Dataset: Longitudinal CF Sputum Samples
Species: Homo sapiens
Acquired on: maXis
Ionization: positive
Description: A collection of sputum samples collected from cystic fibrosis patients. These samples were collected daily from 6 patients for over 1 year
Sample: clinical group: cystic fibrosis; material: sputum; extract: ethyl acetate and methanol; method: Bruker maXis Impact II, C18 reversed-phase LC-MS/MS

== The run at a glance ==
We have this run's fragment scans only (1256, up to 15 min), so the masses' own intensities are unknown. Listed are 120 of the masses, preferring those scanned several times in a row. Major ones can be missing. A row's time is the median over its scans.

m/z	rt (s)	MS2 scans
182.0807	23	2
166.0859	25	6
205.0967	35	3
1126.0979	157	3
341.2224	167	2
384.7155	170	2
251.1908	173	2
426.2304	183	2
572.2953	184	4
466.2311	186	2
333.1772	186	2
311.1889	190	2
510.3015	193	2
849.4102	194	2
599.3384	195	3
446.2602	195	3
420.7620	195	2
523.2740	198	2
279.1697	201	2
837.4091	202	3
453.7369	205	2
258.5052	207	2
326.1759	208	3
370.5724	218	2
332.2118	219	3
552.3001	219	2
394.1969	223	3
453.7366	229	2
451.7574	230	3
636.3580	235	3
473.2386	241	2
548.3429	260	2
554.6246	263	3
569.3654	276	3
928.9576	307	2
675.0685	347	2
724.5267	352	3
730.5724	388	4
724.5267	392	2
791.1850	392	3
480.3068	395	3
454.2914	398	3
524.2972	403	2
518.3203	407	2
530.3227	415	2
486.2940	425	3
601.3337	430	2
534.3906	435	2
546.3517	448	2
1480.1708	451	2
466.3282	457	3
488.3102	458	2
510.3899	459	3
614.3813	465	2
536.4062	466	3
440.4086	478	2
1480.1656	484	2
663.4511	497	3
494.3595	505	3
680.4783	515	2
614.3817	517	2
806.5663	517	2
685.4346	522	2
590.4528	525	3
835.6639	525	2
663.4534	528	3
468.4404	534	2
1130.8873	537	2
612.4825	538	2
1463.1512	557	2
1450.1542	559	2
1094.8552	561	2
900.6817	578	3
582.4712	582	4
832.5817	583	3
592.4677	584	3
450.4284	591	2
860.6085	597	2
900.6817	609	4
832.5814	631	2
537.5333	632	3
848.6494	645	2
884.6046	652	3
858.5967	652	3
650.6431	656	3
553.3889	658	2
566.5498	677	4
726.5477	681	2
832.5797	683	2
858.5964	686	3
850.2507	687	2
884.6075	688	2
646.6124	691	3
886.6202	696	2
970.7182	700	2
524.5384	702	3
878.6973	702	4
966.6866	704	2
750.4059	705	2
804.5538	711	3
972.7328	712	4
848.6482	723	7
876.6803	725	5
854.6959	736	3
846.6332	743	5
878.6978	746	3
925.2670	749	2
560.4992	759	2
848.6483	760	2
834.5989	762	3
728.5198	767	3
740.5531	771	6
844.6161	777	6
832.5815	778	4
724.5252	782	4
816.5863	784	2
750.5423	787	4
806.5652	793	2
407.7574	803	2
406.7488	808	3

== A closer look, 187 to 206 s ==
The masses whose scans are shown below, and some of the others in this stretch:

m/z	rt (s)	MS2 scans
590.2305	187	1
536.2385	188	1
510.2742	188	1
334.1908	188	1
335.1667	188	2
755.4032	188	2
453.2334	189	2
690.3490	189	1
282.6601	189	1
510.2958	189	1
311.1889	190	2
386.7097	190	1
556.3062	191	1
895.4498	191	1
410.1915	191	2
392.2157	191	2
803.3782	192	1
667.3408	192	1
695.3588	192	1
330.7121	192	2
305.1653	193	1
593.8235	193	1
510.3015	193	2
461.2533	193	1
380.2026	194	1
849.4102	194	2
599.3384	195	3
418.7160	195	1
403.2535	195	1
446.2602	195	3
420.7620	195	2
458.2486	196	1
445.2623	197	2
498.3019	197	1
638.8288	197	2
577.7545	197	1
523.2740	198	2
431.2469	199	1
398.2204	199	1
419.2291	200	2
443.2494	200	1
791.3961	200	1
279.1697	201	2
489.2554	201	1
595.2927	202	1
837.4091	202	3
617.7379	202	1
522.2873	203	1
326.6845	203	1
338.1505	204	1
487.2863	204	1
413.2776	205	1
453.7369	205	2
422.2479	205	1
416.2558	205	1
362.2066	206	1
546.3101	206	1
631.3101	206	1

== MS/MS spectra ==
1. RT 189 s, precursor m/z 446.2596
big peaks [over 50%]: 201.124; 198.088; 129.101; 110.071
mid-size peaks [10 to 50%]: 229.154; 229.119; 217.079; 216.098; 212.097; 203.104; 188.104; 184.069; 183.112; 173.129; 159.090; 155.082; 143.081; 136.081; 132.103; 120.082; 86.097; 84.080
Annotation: By mass alone: 155.082 C7H11N2O2+, 143.081 C6H11N2O2+, 110.071 C5H8N3+, 86.097 C5H12N+, 84.080 C5H10N+.

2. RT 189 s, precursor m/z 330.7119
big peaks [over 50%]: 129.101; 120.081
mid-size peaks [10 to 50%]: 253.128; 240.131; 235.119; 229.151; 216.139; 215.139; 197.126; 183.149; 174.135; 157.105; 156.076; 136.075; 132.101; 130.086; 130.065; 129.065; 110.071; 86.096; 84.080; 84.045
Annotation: By mass alone: 130.086 C6H12NO2+, 130.065 C9H8N+, 120.081 C8H10N+, 110.071 C5H8N3+, 86.096 C5H12N+, 84.080 C5H10N+.

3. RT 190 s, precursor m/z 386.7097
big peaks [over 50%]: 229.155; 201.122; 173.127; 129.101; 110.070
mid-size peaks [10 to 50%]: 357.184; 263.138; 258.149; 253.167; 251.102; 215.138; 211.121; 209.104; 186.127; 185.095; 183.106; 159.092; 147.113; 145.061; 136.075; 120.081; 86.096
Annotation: By mass alone: 159.092 C10H11N2+, 147.113 C6H15N2O2+, 136.075 C8H10NO+, 120.081 C8H10N+, 86.096 C5H12N+.

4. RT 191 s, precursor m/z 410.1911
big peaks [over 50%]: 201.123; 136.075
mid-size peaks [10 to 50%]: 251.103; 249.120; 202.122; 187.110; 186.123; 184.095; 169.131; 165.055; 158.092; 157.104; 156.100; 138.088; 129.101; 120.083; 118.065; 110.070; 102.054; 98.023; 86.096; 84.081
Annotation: Tentatively Leu-Asp-Tyr, CC(C)CC(N)C(=O)NC(CC(=O)O)C(=O)NC(Cc1ccc(O)cc1)C(=O)O or a related isomer (C19H27N3O7, [M+H]+). Estimated probability 0.51. Likely class: Polypeptides.
Assigned peaks: 202.122 C13H16NO+; 201.123 C9H17N2O3+; 187.110 C11H13N3+•; 186.123 C8H16N3O2+; 165.055 C9H9O3+; 158.092 C6H12N3O2+; 138.088 C3H12N3O3+; 136.075 C8H10NO+; 129.101 C6H13N2O+; 118.065 C8H8N+; 110.070 C5H8N3+; 98.023 C4H4NO2+; 86.096 C5H12N+; 84.081 C5H10N+

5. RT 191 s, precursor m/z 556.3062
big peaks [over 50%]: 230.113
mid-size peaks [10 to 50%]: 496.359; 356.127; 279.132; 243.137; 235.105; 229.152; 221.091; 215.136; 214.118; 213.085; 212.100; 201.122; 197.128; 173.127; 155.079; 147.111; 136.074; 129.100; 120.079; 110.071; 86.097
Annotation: By mass alone: 110.071 C5H8N3+, 86.097 C5H12N+.

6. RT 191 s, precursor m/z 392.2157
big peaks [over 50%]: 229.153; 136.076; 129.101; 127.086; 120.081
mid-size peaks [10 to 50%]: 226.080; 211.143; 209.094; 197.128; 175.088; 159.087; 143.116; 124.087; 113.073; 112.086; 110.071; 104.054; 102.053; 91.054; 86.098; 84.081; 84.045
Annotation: Best ion formula, uncertain: C20H30N3O5+. This scan alone may not settle the call. Estimated probability 0.74.
Possible structures for C20H29N3O5 [M+H]+ (probability): Tyr-Pro-Ile, CCC(C)C(NC(=O)C1CCCN1C(=O)C(N)Cc1ccc(O)cc1)C(=O)O: 0.14; Tyr-Leu-Pro, CC(C)CC(NC(=O)C(N)Cc1ccc(O)cc1)C(=O)N1CCCC1C(=O)O: 0.05; Tyr-Pro-Leu, CC(C)CC(NC(=O)C1CCCN1C(=O)C(N)Cc1ccc(O)cc1)C(=O)O: 0.04; Leu-Tyr-Pro, CC(C)CC(N)C(=O)NC(Cc1ccc(O)cc1)C(=O)N1CCCC1C(=O)O: 0.03; Tyr-Ile-Pro, CCC(C)C(NC(=O)C(N)Cc1ccc(O)cc1)C(=O)N1CCCC1C(=O)O: 0.03; other: 0.71
Assigned peaks: 211.143 C11H19N2O2+; 209.094 C13H11N3+•; 197.128 C10H17N2O2+; 136.076 C8H10NO+; 129.101 C6H13N2O+; 127.086 C6H11N2O+; 124.087 C6H10N3+; 120.081 C8H10N+; 112.086 C5H10N3+; 110.071 C5H8N3+; 91.054 C7H7+; 84.081 C5H10N+; 84.045 C4H6NO+

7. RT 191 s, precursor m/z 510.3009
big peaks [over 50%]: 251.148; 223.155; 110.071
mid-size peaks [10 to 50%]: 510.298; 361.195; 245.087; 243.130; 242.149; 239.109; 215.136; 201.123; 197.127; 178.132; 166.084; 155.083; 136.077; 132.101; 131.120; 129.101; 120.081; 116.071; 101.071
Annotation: Ion C23H40N7O6+, likely [M+H]+ of C23H39N7O6; structure open. Estimated probability 0.85.
Assigned peaks: 510.298 C23H40N7O6+ precursor; 361.195 C14H27N5O6+•; 251.148 C11H23O6+; 245.087 C8H13N4O5+; 243.130 C6H19N4O6+; 242.149 C11H20N3O3+; 223.155 C11H19N4O+; 201.123 C9H17N2O3+; 197.127 C10H17N2O2+; 132.101 C6H14NO2+; 129.101 C6H13N2O+; 120.081 C8H10N+; 116.071 C5H10NO2+; 110.071 C5H8N3+; 101.071 C4H9N2O+

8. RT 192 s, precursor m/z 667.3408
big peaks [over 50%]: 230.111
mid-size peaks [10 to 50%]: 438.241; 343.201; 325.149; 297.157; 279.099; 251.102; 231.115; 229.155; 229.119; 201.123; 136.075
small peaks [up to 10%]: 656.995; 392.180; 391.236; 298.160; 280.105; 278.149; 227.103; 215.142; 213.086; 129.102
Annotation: By mass alone: 129.102 C6H13N2O+.

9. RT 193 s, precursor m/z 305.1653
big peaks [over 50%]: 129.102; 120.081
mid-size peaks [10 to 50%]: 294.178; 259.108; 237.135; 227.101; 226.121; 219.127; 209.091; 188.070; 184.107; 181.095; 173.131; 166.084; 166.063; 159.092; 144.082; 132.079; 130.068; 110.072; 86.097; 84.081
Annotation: By mass alone: 159.092 C10H11N2+, 129.102 C6H13N2O+, 120.081 C8H10N+, 84.081 C5H10N+.

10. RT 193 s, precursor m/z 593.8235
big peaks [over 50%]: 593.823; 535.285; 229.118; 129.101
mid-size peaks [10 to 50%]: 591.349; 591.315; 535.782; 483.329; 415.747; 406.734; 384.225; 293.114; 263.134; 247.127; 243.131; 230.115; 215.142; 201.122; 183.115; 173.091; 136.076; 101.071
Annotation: By mass alone: 173.091 C7H13N2O3+, 101.071 C4H9N2O+.

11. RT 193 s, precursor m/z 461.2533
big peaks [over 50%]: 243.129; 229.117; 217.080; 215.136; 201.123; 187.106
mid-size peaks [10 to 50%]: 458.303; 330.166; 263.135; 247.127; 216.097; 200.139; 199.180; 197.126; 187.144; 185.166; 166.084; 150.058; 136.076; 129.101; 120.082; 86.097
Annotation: By mass alone: 86.097 C5H12N+.

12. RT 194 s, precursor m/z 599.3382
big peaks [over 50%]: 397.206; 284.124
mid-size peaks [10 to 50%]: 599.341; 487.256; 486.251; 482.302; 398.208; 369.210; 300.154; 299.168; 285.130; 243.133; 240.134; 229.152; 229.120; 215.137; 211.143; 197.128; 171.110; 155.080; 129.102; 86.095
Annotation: Ion C27H47N6O9+, likely [M+H]+ of C27H46N6O9; structure open. Estimated probability 0.78.
Assigned peaks: 599.341 C27H47N6O9+ precursor; 397.206 C18H29N4O6+; 369.210 C16H33O9+; 300.154 C13H22N3O5+; 243.133 C11H19N2O4+; 240.134 C11H18N3O3+; 229.120 C13H15N3O+•; 211.143 C11H19N2O2+; 197.128 C10H17N2O2+; 155.080 C7H11N2O2+; 129.102 C6H13N2O+; 86.095 C5H12N+

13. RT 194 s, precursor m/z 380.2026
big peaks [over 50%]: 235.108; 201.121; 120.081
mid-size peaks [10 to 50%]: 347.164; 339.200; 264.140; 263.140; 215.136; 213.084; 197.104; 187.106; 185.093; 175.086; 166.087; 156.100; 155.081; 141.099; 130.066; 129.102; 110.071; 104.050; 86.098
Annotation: By mass alone: 155.081 C7H11N2O2+, 129.102 C6H13N2O+, 120.081 C8H10N+, 110.071 C5H8N3+.

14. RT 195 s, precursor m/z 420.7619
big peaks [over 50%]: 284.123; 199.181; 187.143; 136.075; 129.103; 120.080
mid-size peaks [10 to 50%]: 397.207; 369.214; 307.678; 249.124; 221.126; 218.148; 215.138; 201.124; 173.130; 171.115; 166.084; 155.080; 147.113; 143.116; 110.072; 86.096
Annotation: By mass alone: 147.113 C6H15N2O2+, 136.075 C8H10NO+, 120.080 C8H10N+, 86.096 C5H12N+.

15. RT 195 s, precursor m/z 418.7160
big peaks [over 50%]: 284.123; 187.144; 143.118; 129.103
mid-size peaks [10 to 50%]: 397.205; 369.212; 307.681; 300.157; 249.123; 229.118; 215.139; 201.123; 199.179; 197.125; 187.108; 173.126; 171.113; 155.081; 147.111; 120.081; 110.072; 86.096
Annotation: By mass alone: 171.113 C8H15N2O2+, 155.081 C7H11N2O2+, 143.118 C7H15N2O+, 86.096 C5H12N+.

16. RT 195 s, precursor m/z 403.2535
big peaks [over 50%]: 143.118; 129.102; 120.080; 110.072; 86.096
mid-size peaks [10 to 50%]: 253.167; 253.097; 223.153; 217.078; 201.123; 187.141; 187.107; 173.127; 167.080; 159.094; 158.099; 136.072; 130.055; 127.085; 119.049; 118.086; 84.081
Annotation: Ion C18H35N4O6+, likely [M+H]+ of C18H34N4O6; structure open. This scan alone may not settle the call. Estimated probability 0.77.
Assigned peaks: 253.167 C14H23NO3+•; 223.153 C10H23O5+; 201.123 C9H17N2O3+; 187.107 C8H15N2O3+; 167.080 C8H11N2O2+; 143.118 C7H15N2O+; 129.102 C6H13N2O+; 127.085 C6H11N2O+; 120.080 C8H10N+; 119.049 C8H7O+; 118.086 C5H12NO2+; 86.096 C5H12N+; 84.081 C5H10N+

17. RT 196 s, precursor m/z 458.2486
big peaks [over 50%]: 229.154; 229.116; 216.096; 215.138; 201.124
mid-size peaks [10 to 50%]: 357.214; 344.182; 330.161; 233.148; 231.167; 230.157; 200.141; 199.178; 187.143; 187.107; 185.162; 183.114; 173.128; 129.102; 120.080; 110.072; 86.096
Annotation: By mass alone: 129.102 C6H13N2O+, 120.080 C8H10N+, 86.096 C5H12N+.

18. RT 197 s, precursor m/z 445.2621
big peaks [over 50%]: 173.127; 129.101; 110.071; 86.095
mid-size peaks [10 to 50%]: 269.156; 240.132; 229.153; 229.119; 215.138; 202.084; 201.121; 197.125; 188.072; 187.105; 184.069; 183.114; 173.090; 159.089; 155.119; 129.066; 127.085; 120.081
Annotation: By mass alone: 120.081 C8H10N+.

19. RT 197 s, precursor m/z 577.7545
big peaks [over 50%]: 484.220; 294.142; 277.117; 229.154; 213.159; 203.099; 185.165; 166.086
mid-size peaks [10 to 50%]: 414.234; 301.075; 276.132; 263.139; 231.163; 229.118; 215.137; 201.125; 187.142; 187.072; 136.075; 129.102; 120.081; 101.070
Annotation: By mass alone: 136.075 C8H10NO+, 129.102 C6H13N2O+, 120.081 C8H10N+.

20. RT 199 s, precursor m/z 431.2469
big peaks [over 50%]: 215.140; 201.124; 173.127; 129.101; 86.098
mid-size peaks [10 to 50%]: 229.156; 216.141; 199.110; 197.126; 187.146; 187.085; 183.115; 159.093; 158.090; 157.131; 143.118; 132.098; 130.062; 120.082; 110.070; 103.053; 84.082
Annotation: By mass alone: 143.118 C7H15N2O+, 110.070 C5H8N3+.

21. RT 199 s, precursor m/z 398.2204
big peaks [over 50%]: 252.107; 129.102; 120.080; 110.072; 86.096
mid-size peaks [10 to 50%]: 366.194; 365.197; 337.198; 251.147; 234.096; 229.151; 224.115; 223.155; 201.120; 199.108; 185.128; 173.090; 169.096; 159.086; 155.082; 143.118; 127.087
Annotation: Losses from the precursor: CH4O to 366.194. By mass alone: 143.118 C7H15N2O+, 129.102 C6H13N2O+.

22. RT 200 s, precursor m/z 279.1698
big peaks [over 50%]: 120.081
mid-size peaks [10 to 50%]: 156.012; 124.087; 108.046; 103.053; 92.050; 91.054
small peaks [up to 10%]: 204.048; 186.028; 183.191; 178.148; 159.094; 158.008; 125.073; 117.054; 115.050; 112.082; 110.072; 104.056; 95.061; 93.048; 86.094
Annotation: Tentatively H-Phe-Leu-OH, CC(C)CC(NC(=O)C(N)Cc1ccccc1)C(=O)O or a related isomer (C15H22N2O3, [M+H]+). Estimated probability 0.58. Likely class: Carboxylic acids and derivatives.
Assigned peaks: 120.081 C8H10N+; 117.054 C5H9O3+; 115.050 C4H7N2O2+; 103.053 C8H7+; 95.061 C5H7N2+; 91.054 C7H7+

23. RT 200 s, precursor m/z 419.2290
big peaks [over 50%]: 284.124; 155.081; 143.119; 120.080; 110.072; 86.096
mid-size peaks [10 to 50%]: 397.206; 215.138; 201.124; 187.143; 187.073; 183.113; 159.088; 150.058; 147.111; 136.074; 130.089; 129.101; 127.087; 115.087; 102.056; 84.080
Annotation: By mass alone: 155.081 C7H11N2O2+, 115.087 C5H11N2O+, 86.096 C5H12N+.

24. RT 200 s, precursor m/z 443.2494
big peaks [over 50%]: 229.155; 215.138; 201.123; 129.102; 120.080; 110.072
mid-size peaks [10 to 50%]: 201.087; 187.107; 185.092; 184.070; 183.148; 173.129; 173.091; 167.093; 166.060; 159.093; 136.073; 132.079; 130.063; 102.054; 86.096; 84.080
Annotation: By mass alone: 173.091 C7H13N2O3+, 129.102 C6H13N2O+, 120.080 C8H10N+, 102.054 C4H8NO2+, 86.096 C5H12N+, 84.080 C5H10N+.

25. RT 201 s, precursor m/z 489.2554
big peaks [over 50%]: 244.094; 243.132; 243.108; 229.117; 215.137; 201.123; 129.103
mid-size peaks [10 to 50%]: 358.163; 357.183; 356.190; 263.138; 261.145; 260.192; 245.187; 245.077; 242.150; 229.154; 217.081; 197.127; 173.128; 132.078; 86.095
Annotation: By mass alone: 173.128 C8H17N2O2+.

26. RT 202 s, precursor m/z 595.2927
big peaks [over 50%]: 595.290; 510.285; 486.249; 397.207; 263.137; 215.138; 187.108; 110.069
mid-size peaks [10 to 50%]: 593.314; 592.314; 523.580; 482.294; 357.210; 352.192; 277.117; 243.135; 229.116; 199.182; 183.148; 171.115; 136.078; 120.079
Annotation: No annotation.

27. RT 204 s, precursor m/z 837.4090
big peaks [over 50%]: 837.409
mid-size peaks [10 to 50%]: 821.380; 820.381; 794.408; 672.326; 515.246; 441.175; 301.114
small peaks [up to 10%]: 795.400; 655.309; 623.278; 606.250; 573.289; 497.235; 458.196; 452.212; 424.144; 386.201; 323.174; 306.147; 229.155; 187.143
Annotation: Losses from the precursor: NH3 to 820.381, C2H2O to 795.400.

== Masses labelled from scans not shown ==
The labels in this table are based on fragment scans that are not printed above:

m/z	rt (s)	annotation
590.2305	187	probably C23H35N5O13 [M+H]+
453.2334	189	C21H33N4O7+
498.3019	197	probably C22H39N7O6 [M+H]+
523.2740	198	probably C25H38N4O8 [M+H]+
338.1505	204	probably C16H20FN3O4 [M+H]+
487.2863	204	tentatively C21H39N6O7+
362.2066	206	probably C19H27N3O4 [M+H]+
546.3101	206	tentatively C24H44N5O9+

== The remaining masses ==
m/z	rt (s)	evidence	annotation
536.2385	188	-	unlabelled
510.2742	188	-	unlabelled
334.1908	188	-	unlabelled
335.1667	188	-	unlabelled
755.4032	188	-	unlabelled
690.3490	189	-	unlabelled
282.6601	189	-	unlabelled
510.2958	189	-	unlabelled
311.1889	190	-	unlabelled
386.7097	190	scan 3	unlabelled
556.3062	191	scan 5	unlabelled
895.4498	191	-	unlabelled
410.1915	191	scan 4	tentatively Leu-Asp-Tyr or an isomer, C19H27N3O7 [M+H]+
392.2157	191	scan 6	tentatively C20H30N3O5+
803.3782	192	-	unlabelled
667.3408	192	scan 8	unlabelled
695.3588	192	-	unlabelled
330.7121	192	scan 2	unlabelled
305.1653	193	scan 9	unlabelled
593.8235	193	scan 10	unlabelled
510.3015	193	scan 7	probably C23H39N7O6 [M+H]+
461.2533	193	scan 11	unlabelled
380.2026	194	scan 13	unlabelled
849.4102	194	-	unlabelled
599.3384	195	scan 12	probably C27H46N6O9 [M+H]+
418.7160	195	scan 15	unlabelled
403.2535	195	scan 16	probably C18H34N4O6 [M+H]+
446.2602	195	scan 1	unlabelled
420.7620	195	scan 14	unlabelled
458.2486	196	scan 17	unlabelled
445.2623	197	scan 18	unlabelled
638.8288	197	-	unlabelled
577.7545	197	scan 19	unlabelled
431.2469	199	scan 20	unlabelled
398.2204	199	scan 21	unlabelled
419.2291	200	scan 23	unlabelled
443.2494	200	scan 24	unlabelled
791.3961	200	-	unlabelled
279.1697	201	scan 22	tentatively H-Phe-Leu-OH or an isomer, C15H22N2O3 [M+H]+
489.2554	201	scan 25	unlabelled
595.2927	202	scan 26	unlabelled
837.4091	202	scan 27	unlabelled
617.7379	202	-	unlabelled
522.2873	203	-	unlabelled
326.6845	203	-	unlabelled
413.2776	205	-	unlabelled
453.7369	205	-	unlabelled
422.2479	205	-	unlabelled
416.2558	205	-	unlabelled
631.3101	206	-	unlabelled